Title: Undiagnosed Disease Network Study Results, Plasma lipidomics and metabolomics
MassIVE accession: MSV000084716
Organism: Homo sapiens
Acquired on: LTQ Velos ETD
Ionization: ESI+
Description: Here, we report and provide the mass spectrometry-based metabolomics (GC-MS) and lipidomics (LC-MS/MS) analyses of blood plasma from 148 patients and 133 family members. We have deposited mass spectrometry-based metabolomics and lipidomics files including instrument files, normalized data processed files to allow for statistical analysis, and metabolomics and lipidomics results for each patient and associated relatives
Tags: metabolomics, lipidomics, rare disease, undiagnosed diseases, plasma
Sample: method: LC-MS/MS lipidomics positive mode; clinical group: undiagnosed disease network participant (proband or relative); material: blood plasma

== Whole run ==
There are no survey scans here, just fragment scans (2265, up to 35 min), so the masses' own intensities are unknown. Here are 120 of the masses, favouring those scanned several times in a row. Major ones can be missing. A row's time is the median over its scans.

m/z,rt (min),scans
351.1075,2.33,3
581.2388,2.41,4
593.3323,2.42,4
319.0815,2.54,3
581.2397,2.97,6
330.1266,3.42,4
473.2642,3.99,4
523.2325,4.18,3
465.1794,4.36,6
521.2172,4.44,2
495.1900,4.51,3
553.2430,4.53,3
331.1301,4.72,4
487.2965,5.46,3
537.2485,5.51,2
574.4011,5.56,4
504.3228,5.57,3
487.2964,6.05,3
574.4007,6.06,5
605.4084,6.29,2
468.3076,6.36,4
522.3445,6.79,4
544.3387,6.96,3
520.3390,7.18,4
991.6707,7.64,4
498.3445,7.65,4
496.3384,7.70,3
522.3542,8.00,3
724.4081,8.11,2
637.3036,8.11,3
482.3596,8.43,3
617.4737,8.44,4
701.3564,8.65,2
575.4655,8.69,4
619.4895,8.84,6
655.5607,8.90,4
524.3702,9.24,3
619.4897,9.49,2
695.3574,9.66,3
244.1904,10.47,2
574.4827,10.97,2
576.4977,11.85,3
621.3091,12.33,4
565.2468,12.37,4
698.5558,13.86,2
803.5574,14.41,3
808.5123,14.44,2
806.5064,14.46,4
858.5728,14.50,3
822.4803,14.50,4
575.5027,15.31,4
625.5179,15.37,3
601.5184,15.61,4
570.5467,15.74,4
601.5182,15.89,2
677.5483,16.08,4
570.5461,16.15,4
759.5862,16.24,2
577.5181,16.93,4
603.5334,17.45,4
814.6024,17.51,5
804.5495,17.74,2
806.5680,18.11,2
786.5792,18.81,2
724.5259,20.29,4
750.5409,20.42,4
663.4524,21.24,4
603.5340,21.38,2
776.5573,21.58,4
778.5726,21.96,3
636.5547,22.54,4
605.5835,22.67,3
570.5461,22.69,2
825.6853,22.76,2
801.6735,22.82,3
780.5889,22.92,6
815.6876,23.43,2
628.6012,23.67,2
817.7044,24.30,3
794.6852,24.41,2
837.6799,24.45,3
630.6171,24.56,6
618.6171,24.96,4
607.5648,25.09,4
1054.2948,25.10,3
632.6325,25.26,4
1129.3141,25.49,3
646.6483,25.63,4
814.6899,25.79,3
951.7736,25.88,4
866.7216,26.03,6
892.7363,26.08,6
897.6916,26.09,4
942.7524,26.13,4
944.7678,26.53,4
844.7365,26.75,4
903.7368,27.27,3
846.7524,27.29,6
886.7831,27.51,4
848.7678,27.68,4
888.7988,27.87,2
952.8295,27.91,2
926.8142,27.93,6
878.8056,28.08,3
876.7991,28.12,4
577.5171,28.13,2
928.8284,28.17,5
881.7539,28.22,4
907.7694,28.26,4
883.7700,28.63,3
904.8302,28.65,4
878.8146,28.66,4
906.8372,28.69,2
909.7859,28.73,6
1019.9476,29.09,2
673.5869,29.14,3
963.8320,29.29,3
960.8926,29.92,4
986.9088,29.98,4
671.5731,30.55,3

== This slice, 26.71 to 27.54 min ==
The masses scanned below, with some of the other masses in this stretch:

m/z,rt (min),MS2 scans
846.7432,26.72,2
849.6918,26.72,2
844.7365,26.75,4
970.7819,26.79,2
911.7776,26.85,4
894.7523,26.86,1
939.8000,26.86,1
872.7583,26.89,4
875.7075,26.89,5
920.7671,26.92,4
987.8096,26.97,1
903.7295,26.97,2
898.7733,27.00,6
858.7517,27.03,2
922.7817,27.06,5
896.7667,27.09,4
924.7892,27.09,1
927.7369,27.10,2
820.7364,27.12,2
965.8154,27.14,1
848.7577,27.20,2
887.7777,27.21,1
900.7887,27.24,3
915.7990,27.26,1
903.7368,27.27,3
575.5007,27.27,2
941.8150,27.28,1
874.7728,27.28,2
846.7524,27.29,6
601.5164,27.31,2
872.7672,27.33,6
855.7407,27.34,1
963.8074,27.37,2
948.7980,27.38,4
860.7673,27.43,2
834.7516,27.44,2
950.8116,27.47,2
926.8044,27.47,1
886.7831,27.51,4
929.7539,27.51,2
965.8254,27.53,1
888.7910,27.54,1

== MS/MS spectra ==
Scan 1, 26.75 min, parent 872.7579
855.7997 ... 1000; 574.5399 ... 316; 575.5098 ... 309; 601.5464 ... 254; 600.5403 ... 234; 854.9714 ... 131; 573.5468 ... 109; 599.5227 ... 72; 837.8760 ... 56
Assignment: Tentative composition C55H100NO6+. What was isolated is the M+2 isotope of that ion.

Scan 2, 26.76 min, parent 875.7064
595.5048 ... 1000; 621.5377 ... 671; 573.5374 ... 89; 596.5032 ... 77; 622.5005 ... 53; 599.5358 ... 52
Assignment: Tentative composition C55H96NaO6+.
Fragment ions:
m/z 595.5048 C38H68NaO3+
m/z 599.5358 C38H72NaO3+

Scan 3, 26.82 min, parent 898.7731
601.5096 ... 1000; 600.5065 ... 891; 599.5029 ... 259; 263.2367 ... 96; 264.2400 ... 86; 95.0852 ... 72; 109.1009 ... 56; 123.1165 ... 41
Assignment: Ion formula C57H102NO6+; adduct and structure open. What was isolated is the M+2 isotope of that ion.

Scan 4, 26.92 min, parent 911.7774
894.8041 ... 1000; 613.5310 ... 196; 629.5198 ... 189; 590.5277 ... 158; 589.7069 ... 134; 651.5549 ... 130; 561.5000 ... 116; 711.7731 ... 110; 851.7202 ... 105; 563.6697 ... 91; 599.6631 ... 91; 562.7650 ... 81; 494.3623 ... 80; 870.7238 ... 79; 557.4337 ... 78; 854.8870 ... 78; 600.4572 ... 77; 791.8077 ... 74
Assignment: Tentative composition C57H103N2O6+. Another ion of the same compound would help confirm this.

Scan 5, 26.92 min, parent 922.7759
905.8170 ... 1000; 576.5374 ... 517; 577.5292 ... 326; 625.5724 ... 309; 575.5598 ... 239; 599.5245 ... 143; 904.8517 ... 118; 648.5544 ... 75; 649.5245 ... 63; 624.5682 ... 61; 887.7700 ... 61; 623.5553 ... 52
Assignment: Tentative composition C59H102NO6+. What was isolated is the M+2 isotope of that ion.

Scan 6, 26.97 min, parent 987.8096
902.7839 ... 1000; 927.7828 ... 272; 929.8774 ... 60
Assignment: Tentative composition C63H107N2O6+. Another ion of the same compound would help confirm this.
Fragment ions:
m/z 902.7839 C59H102N2O4+•
m/z 927.7828 C62H103O5+ (loss of CH4N2O)

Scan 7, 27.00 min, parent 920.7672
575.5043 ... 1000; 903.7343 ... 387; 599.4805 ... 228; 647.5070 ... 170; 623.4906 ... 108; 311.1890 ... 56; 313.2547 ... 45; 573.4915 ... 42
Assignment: Tentative composition C59H102NO6+.
Fragment ions:
m/z 575.5043 C37H67O4+
m/z 623.4906 C40H65NO4+•

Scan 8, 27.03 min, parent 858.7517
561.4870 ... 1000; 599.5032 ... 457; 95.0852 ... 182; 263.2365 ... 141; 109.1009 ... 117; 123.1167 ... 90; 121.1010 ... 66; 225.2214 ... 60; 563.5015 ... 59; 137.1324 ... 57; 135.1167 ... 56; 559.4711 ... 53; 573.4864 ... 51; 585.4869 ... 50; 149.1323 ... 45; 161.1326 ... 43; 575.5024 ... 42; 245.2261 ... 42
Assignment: [M+NH4]+ of TG 51:4, C54H96O6 (rule-based lipid annotation).
Fragment ions:
m/z 95.0852 C7H11+
m/z 109.1009 C8H13+
m/z 121.1010 C9H13+
m/z 123.1167 C9H15+
m/z 135.1167 C10H15+
m/z 137.1324 C10H17+
m/z 149.1323 C11H17+
m/z 161.1326 C12H17+
m/z 225.2214 C15H29O+
m/z 245.2261 C18H29+
m/z 263.2365 C18H31O+
m/z 559.4711 C36H63O4+
m/z 561.4870 C36H65O4+
m/z 563.5015 C36H67O4+
m/z 573.4864 C37H65O4+
m/z 575.5024 C37H67O4+
m/z 585.4869 C38H65O4+
m/z 599.5032 C39H67O4+

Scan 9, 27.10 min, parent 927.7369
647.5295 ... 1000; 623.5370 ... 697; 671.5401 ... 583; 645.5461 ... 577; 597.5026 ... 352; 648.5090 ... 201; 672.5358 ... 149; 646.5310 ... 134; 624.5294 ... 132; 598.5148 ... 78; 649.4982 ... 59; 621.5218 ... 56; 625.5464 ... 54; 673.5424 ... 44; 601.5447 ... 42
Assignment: Ion formula C59H100NaO6+; adduct and structure open. This scan alone may not settle the call.
Fragment ions:
m/z 645.5461 C41H73O5+
m/z 671.5401 C46H71O3+

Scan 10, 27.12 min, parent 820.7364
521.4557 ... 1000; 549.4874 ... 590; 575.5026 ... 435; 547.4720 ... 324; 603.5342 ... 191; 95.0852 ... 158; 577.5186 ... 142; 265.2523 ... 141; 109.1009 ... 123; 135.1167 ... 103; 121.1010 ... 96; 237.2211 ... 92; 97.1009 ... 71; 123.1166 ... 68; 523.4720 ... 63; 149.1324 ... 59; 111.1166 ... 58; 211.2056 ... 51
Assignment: triacylglycerol; TG 48:2; C51H94O6; [M+NH4]+. Only the total of carbons and double bonds is known.
Fragment ions:
m/z 95.0852 C7H11+
m/z 97.1009 C7H13+
m/z 109.1009 C8H13+
m/z 111.1166 C8H15+
m/z 121.1010 C9H13+
m/z 123.1166 C9H15+
m/z 135.1167 C10H15+
m/z 149.1324 C11H17+
m/z 211.2056 C14H27O+
m/z 237.2211 C16H29O+
m/z 265.2523 C18H33O+
m/z 521.4557 C33H61O4+
m/z 523.4720 C33H63O4+
m/z 547.4720 C35H63O4+
m/z 549.4874 C35H65O4+
m/z 575.5026 C37H67O4+
m/z 577.5186 C37H69O4+
m/z 603.5342 C39H71O4+

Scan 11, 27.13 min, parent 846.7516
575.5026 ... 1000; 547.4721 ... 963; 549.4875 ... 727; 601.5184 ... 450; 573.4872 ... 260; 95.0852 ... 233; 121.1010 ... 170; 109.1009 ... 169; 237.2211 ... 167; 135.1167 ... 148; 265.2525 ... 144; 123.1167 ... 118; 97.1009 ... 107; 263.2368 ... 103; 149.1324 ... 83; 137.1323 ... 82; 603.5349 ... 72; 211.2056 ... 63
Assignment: [M+NH4]+ of TG 50:3, C53H96O6 (rule-based lipid annotation).
Fragment ions:
m/z 95.0852 C7H11+
m/z 97.1009 C7H13+
m/z 109.1009 C8H13+
m/z 121.1010 C9H13+
m/z 123.1167 C9H15+
m/z 135.1167 C10H15+
m/z 137.1323 C10H17+
m/z 149.1324 C11H17+
m/z 211.2056 C14H27O+
m/z 237.2211 C16H29O+
m/z 263.2368 C18H31O+
m/z 265.2525 C18H33O+
m/z 547.4721 C35H63O4+
m/z 549.4875 C35H65O4+
m/z 573.4872 C37H65O4+
m/z 575.5026 C37H67O4+
m/z 601.5184 C39H69O4+
m/z 603.5349 C39H71O4+

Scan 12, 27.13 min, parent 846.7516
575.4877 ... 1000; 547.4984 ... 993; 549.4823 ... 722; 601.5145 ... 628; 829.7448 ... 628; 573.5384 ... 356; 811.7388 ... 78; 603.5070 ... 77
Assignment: Ion formula C53H100NO6+; adduct and structure open. This scan alone may not settle the call.

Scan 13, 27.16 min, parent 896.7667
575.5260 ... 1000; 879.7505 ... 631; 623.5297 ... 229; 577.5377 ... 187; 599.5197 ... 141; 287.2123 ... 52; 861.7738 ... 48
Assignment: Ion formula C57H102NO6+; adduct and structure open. This scan alone may not settle the call.

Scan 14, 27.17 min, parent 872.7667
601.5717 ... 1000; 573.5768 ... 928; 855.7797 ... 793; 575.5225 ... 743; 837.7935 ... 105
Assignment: Ion formula C55H102NO6+; adduct and structure open. This scan alone may not settle the call.

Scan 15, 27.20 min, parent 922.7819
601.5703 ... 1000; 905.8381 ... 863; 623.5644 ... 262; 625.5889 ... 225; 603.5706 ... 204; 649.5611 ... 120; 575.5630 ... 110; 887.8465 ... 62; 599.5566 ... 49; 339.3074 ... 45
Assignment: Tentative composition C59H104NO6+.
Fragment ions:
m/z 599.5566 C44H71+
m/z 601.5703 C44H73+
m/z 603.5706 C40H75O3+
m/z 623.5644 C42H73NO2+•
m/z 625.5889 C43H77O2+
m/z 649.5611 C40H75NO5+•

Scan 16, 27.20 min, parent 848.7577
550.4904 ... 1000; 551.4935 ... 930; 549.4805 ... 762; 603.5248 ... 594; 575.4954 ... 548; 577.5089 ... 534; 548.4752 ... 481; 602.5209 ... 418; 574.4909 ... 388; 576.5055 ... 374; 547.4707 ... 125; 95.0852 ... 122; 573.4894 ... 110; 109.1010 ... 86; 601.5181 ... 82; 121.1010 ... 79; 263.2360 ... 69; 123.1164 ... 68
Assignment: Ion formula C53H100NO6+; adduct and structure open. What was isolated is the M+2 isotope of that ion.

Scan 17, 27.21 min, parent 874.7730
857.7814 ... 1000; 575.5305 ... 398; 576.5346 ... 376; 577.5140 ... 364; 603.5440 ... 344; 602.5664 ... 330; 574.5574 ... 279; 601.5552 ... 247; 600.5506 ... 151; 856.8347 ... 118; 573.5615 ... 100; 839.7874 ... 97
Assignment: Tentative composition C55H102NO6+. What was isolated is the M+2 isotope of that ion.

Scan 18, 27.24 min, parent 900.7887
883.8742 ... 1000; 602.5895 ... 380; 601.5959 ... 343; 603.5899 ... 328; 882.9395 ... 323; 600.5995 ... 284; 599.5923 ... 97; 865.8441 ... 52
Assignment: Tentative composition C57H104NO6+. What was isolated is the M+2 isotope of that ion.

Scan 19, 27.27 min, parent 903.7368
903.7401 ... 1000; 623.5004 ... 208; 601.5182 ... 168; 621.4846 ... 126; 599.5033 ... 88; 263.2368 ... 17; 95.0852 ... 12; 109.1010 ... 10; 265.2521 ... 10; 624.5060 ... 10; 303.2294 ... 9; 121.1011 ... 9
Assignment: Likely formula C57H100O6 ([M+Na]+, ion C57H100NaO6+).
Fragment ions:
m/z 95.0852 C7H11+
m/z 109.1010 C8H13+
m/z 121.1011 C9H13+
m/z 263.2368 C18H31O+
m/z 265.2521 C18H33O+
m/z 303.2294 C18H32NaO2+
m/z 599.5033 C39H67O4+
m/z 903.7401 C57H100NaO6+ (precursor)

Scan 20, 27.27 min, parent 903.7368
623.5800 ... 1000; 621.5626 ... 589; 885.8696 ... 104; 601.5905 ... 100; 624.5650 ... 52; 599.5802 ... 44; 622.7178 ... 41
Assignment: Tentative composition C57H100NaO6+. This scan alone may not settle the call.

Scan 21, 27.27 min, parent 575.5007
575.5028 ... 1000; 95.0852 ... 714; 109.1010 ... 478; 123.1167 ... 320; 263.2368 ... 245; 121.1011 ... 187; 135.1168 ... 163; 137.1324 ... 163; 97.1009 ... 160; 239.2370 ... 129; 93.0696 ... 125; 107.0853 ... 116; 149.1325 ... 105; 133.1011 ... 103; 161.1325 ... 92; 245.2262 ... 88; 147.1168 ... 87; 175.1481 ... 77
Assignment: Likely formula C37H68O5 ([M+H-H2O]+, ion C37H67O4+).
Fragment ions:
m/z 93.0696 C7H9+
m/z 95.0852 C7H11+
m/z 97.1009 C7H13+
m/z 107.0853 C8H11+
m/z 109.1010 C8H13+
m/z 121.1011 C9H13+
m/z 123.1167 C9H15+
m/z 133.1011 C10H13+
m/z 135.1168 C10H15+
m/z 137.1324 C10H17+
m/z 147.1168 C11H15+
m/z 149.1325 C11H17+
m/z 161.1325 C12H17+
m/z 175.1481 C13H19+
m/z 239.2370 C16H31O+
m/z 245.2262 C18H29+
m/z 263.2368 C18H31O+
m/z 575.5028 C37H67O4+ (precursor)

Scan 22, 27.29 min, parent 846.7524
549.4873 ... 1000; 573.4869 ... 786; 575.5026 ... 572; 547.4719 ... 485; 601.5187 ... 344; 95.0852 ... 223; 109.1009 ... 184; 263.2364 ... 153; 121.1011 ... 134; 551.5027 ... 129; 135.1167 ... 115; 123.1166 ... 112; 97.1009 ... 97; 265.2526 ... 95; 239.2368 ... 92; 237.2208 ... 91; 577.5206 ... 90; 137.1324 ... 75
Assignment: triacylglycerol; TG 50:3; C53H96O6; [M+NH4]+. Only the total of carbons and double bonds is known.
Fragment ions:
m/z 95.0852 C7H11+
m/z 97.1009 C7H13+
m/z 109.1009 C8H13+
m/z 121.1011 C9H13+
m/z 123.1166 C9H15+
m/z 135.1167 C10H15+
m/z 137.1324 C10H17+
m/z 237.2208 C16H29O+
m/z 239.2368 C16H31O+
m/z 263.2364 C18H31O+
m/z 265.2526 C18H33O+
m/z 547.4719 C35H63O4+
m/z 549.4873 C35H65O4+
m/z 551.5027 C35H67O4+
m/z 573.4869 C37H65O4+
m/z 575.5026 C37H67O4+
m/z 577.5206 C37H69O4+
m/z 601.5187 C39H69O4+

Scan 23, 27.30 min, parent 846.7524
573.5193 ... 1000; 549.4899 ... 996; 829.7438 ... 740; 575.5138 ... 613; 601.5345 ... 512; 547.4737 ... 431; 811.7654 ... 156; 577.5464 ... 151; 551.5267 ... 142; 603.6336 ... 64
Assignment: Tentative composition C53H100NO6+.

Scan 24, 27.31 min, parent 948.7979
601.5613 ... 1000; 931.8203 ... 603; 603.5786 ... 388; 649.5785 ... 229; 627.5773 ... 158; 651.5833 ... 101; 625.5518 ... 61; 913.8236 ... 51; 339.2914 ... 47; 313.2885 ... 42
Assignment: Tentative composition C61H106NO6+. Class: Glycerolipids.
Fragment ions:
m/z 313.2885 C23H37+

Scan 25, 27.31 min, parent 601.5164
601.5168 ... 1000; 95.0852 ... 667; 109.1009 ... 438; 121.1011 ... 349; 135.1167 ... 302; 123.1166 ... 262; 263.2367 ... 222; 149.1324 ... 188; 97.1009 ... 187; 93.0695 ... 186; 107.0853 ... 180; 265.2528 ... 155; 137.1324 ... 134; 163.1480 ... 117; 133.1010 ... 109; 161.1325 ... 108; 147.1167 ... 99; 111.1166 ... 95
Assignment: Likely formula C39H70O5 ([M+H-H2O]+, ion C39H69O4+).
Fragment ions:
m/z 93.0695 C7H9+
m/z 95.0852 C7H11+
m/z 97.1009 C7H13+
m/z 107.0853 C8H11+
m/z 109.1009 C8H13+
m/z 111.1166 C8H15+
m/z 121.1011 C9H13+
m/z 123.1166 C9H15+
m/z 133.1010 C10H13+
m/z 135.1167 C10H15+
m/z 137.1324 C10H17+
m/z 147.1167 C11H15+
m/z 149.1324 C11H17+
m/z 161.1325 C12H17+
m/z 163.1480 C12H19+
m/z 263.2367 C18H31O+
m/z 265.2528 C18H33O+
m/z 601.5168 C39H69O4+ (precursor)

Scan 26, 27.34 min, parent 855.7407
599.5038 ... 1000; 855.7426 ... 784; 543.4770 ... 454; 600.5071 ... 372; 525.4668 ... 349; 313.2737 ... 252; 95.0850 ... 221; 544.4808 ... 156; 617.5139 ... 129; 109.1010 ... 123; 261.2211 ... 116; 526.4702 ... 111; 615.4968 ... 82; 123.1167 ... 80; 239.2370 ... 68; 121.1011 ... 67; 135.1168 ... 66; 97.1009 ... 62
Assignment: Likely formula C55H98O6 ([M+H]+, ion C55H99O6+).
Fragment ions:
m/z 95.0850 C7H11+
m/z 97.1009 C7H13+
m/z 109.1010 C8H13+
m/z 121.1011 C9H13+
m/z 123.1167 C9H15+
m/z 135.1168 C10H15+
m/z 239.2370 C16H31O+
m/z 261.2211 C18H29O+
m/z 313.2737 C19H37O3+
m/z 525.4668 C36H61O2+
m/z 543.4770 C36H63O3+
m/z 599.5038 C39H67O4+
m/z 615.4968 C39H67O5+
m/z 617.5139 C39H69O5+
m/z 855.7426 C55H99O6+ (precursor)

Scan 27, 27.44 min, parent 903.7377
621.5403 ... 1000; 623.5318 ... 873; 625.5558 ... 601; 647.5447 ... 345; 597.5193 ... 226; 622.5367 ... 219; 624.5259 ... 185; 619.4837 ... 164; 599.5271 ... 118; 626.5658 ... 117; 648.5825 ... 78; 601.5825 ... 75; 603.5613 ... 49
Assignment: Likely formula C57H100O6 ([M+Na]+, ion C57H100NaO6+). Class: Glycerolipids. This scan alone may not settle the call.
Fragment ions:
m/z 597.5193 C38H70NaO3+
m/z 621.5403 C37H74NaO5+
m/z 625.5558 C42H73O3+

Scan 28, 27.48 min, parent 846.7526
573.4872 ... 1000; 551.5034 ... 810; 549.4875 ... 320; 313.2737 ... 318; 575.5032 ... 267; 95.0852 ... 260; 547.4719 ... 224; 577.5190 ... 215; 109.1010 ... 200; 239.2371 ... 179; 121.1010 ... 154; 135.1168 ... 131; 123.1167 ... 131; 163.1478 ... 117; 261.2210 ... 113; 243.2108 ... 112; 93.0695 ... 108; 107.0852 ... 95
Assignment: Level 3: TG 50:3 | C53H96O6 | [M+NH4]+.
Fragment ions:
m/z 93.0695 C7H9+
m/z 95.0852 C7H11+
m/z 107.0852 C8H11+
m/z 109.1010 C8H13+
m/z 121.1010 C9H13+
m/z 123.1167 C9H15+
m/z 135.1168 C10H15+
m/z 163.1478 C12H19+
m/z 239.2371 C16H31O+
m/z 243.2108 C18H27+
m/z 261.2210 C18H29O+
m/z 313.2737 C19H37O3+
m/z 547.4719 C35H63O4+
m/z 549.4875 C35H65O4+
m/z 551.5034 C35H67O4+
m/z 573.4872 C37H65O4+
m/z 575.5032 C37H67O4+
m/z 577.5190 C37H69O4+

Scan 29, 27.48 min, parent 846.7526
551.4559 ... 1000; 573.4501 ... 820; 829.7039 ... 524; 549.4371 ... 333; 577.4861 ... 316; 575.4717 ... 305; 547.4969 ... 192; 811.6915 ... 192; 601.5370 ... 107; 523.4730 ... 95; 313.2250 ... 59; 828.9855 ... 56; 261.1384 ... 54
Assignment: Tentative composition C53H100NO6+.

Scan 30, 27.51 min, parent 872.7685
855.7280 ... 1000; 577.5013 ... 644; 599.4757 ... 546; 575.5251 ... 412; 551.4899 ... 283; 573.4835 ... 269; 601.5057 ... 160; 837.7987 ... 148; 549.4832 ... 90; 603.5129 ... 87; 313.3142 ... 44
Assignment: Appears at about the same time as scan 26, and the two masses fit one molecule, C55H98O6, as [M+H]+ there and [M+NH4]+ here. That would make the ion C55H102NO6+.

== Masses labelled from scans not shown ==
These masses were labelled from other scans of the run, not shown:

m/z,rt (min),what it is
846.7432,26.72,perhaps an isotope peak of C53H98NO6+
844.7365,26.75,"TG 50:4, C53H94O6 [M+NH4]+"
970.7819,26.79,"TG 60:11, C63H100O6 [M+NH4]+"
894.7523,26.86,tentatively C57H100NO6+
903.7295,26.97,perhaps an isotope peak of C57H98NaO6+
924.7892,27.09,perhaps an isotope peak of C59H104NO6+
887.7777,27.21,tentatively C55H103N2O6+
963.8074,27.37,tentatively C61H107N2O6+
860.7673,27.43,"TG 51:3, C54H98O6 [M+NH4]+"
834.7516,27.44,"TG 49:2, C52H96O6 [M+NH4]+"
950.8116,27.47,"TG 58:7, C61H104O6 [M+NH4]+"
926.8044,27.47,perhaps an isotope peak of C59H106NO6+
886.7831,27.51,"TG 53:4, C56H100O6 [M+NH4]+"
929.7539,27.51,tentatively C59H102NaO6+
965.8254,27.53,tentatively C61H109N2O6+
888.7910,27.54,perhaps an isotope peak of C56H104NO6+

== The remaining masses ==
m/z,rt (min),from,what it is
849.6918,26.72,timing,probably [M+Na]+ of the molecule that gives 844.7365 (TG 50:4)
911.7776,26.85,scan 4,tentatively C57H103N2O6+
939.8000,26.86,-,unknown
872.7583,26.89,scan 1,perhaps an isotope peak of C55H100NO6+
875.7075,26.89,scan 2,tentatively C55H96NaO6+
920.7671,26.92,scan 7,tentatively C59H102NO6+
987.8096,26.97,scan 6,tentatively C63H107N2O6+
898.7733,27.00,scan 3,perhaps an isotope peak of C57H102NO6+
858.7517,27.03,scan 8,"TG 51:4, C54H96O6 [M+NH4]+"
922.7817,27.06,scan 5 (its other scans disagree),perhaps an isotope peak of C59H102NO6+
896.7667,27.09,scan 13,probably C57H102NO6+
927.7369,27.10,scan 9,probably C59H100NaO6+
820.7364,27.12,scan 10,"TG 48:2, C51H94O6 [M+NH4]+"
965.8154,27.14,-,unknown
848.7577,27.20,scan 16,perhaps an isotope peak of C53H100NO6+
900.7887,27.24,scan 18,perhaps an isotope peak of C57H104NO6+
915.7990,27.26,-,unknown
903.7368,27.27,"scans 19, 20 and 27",probably C57H100O6 [M+Na]+
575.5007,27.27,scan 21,probably C37H68O5 [M+H-H2O]+
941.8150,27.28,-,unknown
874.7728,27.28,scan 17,perhaps an isotope peak of C55H102NO6+
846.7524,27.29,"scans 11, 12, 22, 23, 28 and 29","TG 50:3, C53H96O6 [M+NH4]+"
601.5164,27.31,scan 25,probably C39H70O5 [M+H-H2O]+
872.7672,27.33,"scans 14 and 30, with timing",probably [M+NH4]+ of the molecule that gives 855.7407 (C55H98O6)
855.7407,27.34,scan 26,probably C55H98O6 [M+H]+
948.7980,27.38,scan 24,tentatively C61H106NO6+

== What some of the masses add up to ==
- At 26.75 min, 2 masses probably come from one molecule, TG 50:4 (C53H94O6): 844.7365 [M+NH4]+ and 849.6918 [M+Na]+.
- At 27.34 min, 2 masses probably come from one molecule, C55H98O6: 855.7407 [M+H]+ and 872.7672 [M+NH4]+.